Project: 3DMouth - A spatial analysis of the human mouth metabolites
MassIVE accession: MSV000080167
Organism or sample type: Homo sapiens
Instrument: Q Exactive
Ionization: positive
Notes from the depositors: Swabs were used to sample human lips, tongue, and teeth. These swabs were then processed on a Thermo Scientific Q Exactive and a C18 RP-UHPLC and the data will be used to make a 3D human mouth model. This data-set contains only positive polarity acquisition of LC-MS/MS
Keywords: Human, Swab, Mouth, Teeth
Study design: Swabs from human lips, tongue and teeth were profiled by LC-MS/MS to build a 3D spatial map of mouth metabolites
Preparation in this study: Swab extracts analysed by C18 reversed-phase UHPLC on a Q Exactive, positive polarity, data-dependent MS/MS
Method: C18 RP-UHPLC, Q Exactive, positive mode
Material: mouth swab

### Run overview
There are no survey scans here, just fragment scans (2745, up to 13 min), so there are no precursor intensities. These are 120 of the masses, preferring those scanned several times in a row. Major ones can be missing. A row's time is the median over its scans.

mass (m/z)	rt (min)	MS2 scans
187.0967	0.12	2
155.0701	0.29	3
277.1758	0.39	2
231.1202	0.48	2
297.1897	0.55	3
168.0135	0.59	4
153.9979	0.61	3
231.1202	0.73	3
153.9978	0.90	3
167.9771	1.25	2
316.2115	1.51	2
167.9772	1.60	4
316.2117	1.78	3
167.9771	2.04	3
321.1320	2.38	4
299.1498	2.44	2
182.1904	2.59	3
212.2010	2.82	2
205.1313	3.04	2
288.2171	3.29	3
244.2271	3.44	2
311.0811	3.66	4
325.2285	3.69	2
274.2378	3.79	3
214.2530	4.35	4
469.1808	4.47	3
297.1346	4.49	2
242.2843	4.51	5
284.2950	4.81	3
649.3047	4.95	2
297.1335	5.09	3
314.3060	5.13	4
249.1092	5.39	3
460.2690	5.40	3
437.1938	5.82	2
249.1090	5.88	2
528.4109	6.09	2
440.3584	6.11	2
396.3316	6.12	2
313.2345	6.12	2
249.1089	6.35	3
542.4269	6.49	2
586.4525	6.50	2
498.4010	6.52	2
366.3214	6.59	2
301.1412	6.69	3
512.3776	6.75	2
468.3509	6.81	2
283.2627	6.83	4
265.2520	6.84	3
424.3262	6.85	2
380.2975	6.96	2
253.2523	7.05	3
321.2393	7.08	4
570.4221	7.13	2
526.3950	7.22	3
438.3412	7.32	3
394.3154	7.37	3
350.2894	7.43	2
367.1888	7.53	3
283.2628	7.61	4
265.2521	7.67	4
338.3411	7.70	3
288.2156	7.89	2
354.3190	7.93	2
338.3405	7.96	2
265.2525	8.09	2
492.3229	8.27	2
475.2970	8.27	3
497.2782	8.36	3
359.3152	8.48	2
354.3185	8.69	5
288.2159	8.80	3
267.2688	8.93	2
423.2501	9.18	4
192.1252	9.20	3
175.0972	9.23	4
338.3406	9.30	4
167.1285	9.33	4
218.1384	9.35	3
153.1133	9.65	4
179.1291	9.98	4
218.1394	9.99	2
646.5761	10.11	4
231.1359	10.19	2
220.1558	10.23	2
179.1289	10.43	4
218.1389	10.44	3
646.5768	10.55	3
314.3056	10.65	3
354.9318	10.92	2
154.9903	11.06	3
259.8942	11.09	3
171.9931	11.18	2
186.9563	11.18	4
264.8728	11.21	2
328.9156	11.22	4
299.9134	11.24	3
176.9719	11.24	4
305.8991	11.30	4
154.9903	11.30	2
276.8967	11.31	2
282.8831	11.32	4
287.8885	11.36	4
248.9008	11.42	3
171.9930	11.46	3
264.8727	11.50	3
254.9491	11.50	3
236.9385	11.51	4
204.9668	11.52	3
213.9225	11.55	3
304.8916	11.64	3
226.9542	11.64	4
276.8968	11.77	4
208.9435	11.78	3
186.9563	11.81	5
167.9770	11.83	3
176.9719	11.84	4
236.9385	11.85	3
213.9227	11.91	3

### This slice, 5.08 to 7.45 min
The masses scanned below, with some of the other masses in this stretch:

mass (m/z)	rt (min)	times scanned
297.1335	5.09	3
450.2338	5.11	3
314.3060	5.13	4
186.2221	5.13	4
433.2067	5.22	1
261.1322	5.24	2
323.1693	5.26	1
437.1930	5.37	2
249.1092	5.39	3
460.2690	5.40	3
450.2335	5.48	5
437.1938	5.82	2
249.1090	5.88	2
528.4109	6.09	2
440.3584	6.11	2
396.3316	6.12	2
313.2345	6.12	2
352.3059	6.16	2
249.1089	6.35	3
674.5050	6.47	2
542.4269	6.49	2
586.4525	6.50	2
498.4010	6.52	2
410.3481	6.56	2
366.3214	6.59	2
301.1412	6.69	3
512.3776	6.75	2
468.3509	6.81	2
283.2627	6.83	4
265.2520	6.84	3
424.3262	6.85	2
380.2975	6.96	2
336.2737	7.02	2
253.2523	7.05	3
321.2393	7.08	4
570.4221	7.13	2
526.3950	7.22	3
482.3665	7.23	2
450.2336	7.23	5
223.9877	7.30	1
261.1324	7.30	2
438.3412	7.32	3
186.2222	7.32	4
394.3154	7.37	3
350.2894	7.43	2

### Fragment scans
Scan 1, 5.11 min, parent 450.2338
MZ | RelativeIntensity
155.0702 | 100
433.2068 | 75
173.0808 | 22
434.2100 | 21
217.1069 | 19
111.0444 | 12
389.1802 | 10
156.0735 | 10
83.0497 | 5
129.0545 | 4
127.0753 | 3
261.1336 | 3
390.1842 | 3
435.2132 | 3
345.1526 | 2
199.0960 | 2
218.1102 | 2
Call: Likely 1,4,7,14,17,20-hexaoxacyclohexacosane-8,13,21,26-tetrone, O=C1CCCCC(=O)OCCOCCOC(=O)CCCCC(=O)OCCOCCO1 (C20H32O10, [M+NH4]+). Confidence 0.74.
Fragment ions:
83.0497 = C5H7O+
111.0444 = C6H7O2+
155.0702 = C8H11O3+
173.0808 = C8H13O4+
217.1069 = C10H17O5+
389.1802 = C18H29O9+ loss of C2H7NO
433.2068 = C20H33O10+ loss of NH3
Ranked candidates for C20H32O10 [M+NH4]+:
1,4,7,14,17,20-hexaoxacyclohexacosane-8,13,21,26-tetrone, O=C1CCCCC(=O)OCCOCCOC(=O)CCCCC(=O)OCCOCCO1, p=74%
not listed, p=26%

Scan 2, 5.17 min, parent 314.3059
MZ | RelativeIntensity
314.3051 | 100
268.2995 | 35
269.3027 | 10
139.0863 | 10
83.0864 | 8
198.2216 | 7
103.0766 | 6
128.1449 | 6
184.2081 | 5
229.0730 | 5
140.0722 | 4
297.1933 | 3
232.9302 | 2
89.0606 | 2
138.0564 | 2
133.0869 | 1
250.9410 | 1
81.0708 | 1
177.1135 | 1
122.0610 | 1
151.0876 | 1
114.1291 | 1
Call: Ion formula probably C19H40NO2+. A better scan would help confirm this.

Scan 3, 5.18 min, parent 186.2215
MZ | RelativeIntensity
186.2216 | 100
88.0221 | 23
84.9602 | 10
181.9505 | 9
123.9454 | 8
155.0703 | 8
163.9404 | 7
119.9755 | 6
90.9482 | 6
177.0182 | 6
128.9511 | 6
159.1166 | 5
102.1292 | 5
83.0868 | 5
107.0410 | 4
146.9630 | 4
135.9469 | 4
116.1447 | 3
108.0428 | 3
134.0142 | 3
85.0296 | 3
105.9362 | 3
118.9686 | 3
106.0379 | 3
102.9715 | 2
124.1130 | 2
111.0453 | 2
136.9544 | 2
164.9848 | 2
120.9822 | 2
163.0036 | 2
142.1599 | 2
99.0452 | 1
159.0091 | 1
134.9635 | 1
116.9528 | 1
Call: Low-mass fragments fit 142.1599 C9H20N+, 116.1447 C7H18N+.

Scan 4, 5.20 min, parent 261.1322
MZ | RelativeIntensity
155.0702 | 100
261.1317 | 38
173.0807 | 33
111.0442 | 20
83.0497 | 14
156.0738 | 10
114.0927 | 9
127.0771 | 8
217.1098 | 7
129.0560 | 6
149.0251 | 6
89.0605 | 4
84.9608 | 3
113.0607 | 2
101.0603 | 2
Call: Probably not a sample metabolite as such: magnesium adduct ion, MgC12H19N3O2+. Confidence 0.65.

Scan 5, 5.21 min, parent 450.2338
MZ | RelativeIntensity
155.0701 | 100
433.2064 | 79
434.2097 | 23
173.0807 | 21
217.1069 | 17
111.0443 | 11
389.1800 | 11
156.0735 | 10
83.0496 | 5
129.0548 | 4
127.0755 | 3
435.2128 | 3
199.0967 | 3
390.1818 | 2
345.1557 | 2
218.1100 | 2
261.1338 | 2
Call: Likely 1,4,7,14,17,20-hexaoxacyclohexacosane-8,13,21,26-tetrone, O=C1CCCCC(=O)OCCOCCOC(=O)CCCCC(=O)OCCOCCO1 (C20H32O10, [M+NH4]+). Confidence 0.74. Likely class: Carboxylic acids and derivatives.
Fragment ions:
83.0496 = C5H7O+
111.0443 = C6H7O2+
155.0701 = C8H11O3+
173.0807 = C8H13O4+
217.1069 = C10H17O5+
433.2064 = C20H33O10+ loss of NH3
Ranked candidates for C20H32O10 [M+NH4]+:
1,4,7,14,17,20-hexaoxacyclohexacosane-8,13,21,26-tetrone, O=C1CCCCC(=O)OCCOCCOC(=O)CCCCC(=O)OCCOCCO1, p=74%
not listed, p=26%

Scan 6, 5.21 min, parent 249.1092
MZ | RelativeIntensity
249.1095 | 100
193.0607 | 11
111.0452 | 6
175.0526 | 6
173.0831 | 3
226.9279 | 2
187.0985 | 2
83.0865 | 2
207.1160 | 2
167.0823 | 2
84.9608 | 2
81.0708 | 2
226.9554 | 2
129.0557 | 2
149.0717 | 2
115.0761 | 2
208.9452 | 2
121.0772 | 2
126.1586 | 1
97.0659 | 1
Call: Ion formula probably C12H18NaO4+. A better scan would help confirm this.

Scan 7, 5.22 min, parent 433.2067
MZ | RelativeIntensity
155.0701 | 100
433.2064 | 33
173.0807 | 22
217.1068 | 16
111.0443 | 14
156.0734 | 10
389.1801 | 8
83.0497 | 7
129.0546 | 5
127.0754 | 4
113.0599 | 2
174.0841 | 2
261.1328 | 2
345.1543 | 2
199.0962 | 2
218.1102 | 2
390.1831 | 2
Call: Tentatively 1,4,7,14,17,20-hexaoxacyclohexacosane-8,13,21,26-tetrone, O=C1CCCCC(=O)OCCOCCOC(=O)CCCCC(=O)OCCOCCO1 (C20H32O10, [M+H]+). Confidence 0.67. Likely class: Carboxylic acids and derivatives.
Fragment ions:
83.0497 = C5H7O+
111.0443 = C6H7O2+
127.0754 = C7H11O2+
129.0546 = C6H9O3+
155.0701 = C8H11O3+
173.0807 = C8H13O4+
433.2064 = C20H33O10+ (precursor)
Ranked candidates for C20H32O10 [M+H]+:
1,4,7,14,17,20-hexaoxacyclohexacosane-8,13,21,26-tetrone, O=C1CCCCC(=O)OCCOCCOC(=O)CCCCC(=O)OCCOCCO1, p=67%
not listed, p=33%

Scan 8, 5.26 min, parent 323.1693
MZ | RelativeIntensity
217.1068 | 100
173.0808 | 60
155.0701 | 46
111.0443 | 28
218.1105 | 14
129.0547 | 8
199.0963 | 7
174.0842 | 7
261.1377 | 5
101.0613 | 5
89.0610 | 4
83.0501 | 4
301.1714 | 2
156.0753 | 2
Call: Composition C14H27O8+; not identified further. Confidence 0.98. Likely class: Fatty Acyls.
Fragment ions:
89.0610 = C4H9O2+
111.0443 = C6H7O2+
129.0547 = C6H9O3+ loss of C8H18O5
155.0701 = C8H11O3+
173.0808 = C8H13O4+ loss of C6H14O4

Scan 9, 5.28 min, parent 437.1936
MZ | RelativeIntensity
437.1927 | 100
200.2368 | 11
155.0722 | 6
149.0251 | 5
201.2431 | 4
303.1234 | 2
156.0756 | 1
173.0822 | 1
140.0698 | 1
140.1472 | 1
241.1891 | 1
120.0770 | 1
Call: Ion formula probably C24H30NaO6+. A better scan would help confirm this.

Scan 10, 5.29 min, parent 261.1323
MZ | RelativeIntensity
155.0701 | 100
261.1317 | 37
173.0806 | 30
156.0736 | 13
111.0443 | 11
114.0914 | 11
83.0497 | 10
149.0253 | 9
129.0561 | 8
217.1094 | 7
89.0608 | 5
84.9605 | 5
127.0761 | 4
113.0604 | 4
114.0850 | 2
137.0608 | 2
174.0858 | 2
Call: Probably not a sample metabolite as such: magnesium adduct ion, MgC12H19N3O2+. Confidence 0.65.

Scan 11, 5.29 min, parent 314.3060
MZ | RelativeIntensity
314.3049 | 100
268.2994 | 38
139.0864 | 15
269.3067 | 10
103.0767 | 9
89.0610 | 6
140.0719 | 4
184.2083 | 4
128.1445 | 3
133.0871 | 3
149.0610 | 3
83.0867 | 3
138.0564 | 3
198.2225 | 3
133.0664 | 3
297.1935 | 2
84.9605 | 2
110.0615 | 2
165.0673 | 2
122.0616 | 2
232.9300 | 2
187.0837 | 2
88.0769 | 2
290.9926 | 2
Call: Ion formula probably C19H40NO2+. A better scan would help confirm this.

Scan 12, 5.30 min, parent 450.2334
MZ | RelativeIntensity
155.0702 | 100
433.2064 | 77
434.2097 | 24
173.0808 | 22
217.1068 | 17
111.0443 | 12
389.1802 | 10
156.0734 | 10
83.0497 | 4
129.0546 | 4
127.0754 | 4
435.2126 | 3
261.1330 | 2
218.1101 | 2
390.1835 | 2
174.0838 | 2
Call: Likely 1,4,7,14,17,20-hexaoxacyclohexacosane-8,13,21,26-tetrone, O=C1CCCCC(=O)OCCOCCOC(=O)CCCCC(=O)OCCOCCO1 (C20H32O10, [M+NH4]+). Confidence 0.74. Likely class: Carboxylic acids and derivatives.
Fragment ions:
83.0497 = C5H7O+
111.0443 = C6H7O2+
129.0546 = C6H9O3+
155.0702 = C8H11O3+
173.0808 = C8H13O4+
389.1802 = C18H29O9+ loss of C2H7NO
433.2064 = C20H33O10+ loss of NH3
Ranked candidates for C20H32O10 [M+NH4]+:
1,4,7,14,17,20-hexaoxacyclohexacosane-8,13,21,26-tetrone, O=C1CCCCC(=O)OCCOCCOC(=O)CCCCC(=O)OCCOCCO1, p=74%
not listed, p=26%

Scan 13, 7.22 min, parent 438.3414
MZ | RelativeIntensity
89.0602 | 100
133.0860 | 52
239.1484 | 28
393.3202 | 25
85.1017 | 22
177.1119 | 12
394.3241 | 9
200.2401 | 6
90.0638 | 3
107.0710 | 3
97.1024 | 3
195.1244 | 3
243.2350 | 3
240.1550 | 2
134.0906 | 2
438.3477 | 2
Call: Ion formula probably C22H48NO7+. Confidence 0.53.
Fragment ions:
85.1017 = C6H13+
89.0602 = C4H9O2+
133.0860 = C6H13O3+
438.3477 = C22H48NO7+ (precursor)

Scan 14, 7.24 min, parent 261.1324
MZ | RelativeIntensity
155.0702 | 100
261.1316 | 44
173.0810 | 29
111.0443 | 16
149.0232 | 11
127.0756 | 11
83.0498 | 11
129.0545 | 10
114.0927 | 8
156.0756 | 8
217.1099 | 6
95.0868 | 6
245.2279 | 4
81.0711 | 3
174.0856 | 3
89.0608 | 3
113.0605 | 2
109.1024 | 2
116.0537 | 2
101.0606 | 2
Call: Ion formula probably C12H21O6+. May be an in-source fragment. Confidence 0.87.
Fragment ions:
83.0498 = C5H7O+ loss of C7H14O5
95.0868 = C7H11+ loss of C5H10O6
111.0443 = C6H7O2+ loss of C6H14O4
127.0756 = C7H11O2+ loss of C5H10O4
129.0545 = C6H9O3+ loss of C6H12O3
155.0702 = C8H11O3+ loss of C4H10O3
173.0810 = C8H13O4+ loss of C4H8O2
261.1316 = C12H21O6+ (precursor)

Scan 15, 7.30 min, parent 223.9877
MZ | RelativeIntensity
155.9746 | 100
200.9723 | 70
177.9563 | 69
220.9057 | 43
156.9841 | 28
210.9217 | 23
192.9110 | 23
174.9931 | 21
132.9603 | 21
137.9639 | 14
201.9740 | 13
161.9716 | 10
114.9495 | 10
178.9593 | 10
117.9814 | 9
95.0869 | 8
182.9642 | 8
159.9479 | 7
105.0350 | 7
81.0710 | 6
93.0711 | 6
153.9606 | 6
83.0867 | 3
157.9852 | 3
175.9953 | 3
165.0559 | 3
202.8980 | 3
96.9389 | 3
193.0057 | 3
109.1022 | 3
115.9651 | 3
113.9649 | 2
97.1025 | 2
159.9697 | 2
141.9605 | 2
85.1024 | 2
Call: Reads as inorganic or metal-containing ion. Confidence 0.80.

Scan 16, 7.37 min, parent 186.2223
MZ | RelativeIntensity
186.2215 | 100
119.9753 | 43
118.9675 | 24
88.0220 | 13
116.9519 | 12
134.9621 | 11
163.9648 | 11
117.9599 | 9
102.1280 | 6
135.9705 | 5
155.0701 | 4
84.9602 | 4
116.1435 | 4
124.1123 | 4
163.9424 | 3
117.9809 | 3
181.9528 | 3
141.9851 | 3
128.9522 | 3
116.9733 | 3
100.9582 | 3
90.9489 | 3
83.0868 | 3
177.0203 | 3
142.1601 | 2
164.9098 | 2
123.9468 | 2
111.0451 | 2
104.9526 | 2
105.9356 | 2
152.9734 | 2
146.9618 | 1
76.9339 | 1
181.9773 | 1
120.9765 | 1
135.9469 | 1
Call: Ion formula probably C12H28N+. A better scan would help confirm this. Much of the strong signal is not assigned to this ion.

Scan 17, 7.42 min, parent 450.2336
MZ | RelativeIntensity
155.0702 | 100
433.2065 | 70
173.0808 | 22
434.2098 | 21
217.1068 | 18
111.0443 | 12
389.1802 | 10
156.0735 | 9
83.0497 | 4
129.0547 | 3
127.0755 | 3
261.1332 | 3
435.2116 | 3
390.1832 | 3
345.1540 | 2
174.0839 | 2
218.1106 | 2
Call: Likely 1,4,7,14,17,20-hexaoxacyclohexacosane-8,13,21,26-tetrone, O=C1CCCCC(=O)OCCOCCOC(=O)CCCCC(=O)OCCOCCO1 (C20H32O10, [M+NH4]+). Confidence 0.74. Likely class: Carboxylic acids and derivatives.
Fragment ions:
83.0497 = C5H7O+
111.0443 = C6H7O2+
155.0702 = C8H11O3+
173.0808 = C8H13O4+
217.1068 = C10H17O5+
389.1802 = C18H29O9+ loss of C2H7NO
433.2065 = C20H33O10+ loss of NH3
Ranked candidates for C20H32O10 [M+NH4]+:
1,4,7,14,17,20-hexaoxacyclohexacosane-8,13,21,26-tetrone, O=C1CCCCC(=O)OCCOCCOC(=O)CCCCC(=O)OCCOCCO1, p=74%
not listed, p=26%

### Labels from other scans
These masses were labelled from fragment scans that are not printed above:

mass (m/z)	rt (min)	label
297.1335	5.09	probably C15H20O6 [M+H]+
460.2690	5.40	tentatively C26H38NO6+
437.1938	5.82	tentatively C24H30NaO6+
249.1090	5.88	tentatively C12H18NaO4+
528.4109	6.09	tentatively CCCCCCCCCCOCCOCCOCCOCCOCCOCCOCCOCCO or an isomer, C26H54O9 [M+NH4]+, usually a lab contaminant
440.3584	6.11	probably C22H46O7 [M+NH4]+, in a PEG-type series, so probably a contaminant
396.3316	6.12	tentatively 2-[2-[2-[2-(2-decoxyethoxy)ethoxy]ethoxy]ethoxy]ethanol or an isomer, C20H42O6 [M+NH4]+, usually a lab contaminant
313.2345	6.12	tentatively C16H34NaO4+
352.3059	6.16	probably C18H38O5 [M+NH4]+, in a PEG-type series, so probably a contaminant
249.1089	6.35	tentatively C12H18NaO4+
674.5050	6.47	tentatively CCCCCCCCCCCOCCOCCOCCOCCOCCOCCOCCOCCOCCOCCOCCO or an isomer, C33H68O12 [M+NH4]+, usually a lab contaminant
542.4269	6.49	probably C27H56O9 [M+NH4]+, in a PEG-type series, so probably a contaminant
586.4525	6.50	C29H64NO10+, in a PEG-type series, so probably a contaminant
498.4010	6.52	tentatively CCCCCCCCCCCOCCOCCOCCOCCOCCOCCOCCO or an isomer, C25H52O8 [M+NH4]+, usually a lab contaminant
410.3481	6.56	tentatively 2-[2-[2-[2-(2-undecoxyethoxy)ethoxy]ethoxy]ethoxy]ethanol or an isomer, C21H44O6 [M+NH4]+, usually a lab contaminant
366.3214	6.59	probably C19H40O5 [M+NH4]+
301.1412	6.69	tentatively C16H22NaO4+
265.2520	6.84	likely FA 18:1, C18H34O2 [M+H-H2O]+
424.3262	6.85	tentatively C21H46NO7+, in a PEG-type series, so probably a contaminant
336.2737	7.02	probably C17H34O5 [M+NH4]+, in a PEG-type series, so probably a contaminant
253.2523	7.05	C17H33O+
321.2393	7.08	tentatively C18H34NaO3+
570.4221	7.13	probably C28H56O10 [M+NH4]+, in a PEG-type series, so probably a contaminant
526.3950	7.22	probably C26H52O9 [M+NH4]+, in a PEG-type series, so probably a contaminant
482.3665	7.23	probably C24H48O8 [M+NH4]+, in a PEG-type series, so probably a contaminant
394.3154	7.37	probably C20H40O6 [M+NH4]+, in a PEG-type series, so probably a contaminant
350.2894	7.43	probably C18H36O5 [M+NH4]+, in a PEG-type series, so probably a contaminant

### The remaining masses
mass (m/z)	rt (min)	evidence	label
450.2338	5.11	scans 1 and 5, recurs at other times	likely 1,4,7,14,17,20-hexaoxacyclohexacosane-8,13,21,26-tetrone, C20H32O10 [M+NH4]+, usually a lab contaminant (perhaps background, or a peak's tail)
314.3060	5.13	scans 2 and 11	tentatively C19H40NO2+
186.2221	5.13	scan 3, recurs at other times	no label (perhaps background, or a peak's tail)
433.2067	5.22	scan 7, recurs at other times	tentatively 1,4,7,14,17,20-hexaoxacyclohexacosane-8,13,21,26-tetrone, C20H32O10 [M+H]+, usually a lab contaminant (perhaps background, or a peak's tail)
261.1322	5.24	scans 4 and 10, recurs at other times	probably a magnesium adduct ion (perhaps background, or a peak's tail)
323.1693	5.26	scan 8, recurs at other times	C14H27O8+ (perhaps background, or a peak's tail)
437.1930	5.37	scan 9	tentatively C24H30NaO6+
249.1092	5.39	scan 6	tentatively C12H18NaO4+
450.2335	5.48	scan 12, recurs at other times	likely 1,4,7,14,17,20-hexaoxacyclohexacosane-8,13,21,26-tetrone, C20H32O10 [M+NH4]+, usually a lab contaminant (perhaps background, or a peak's tail)
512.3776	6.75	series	probably a PEG-type polymer or detergent, in a series with steps of C2H4O
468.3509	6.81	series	probably a PEG-type polymer or detergent, in a series with steps of C2H4O
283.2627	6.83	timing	probably [M+H]+ of the molecule that gives 265.2520 (likely FA 18:1)
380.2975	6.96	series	probably a PEG-type polymer or detergent, in a series with steps of C2H4O
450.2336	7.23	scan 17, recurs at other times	likely 1,4,7,14,17,20-hexaoxacyclohexacosane-8,13,21,26-tetrone, C20H32O10 [M+NH4]+, usually a lab contaminant (perhaps background, or a peak's tail)
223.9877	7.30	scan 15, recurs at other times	probably an inorganic or metal-containing ion (perhaps background, or a peak's tail)
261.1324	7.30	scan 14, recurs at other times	tentatively C12H21O6+ (perhaps background, or a peak's tail)
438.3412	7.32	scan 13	tentatively C22H48NO7+, in a PEG-type series, so probably a contaminant
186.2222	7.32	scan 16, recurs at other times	tentatively C12H28N+ (the spectrum may be mixed) (perhaps background, or a peak's tail)

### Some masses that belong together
- At 6.84 min, 2 masses probably come from one molecule, likely FA 18:1 (C18H34O2): 265.2520 [M+H-H2O]+ and 283.2627 [M+H]+.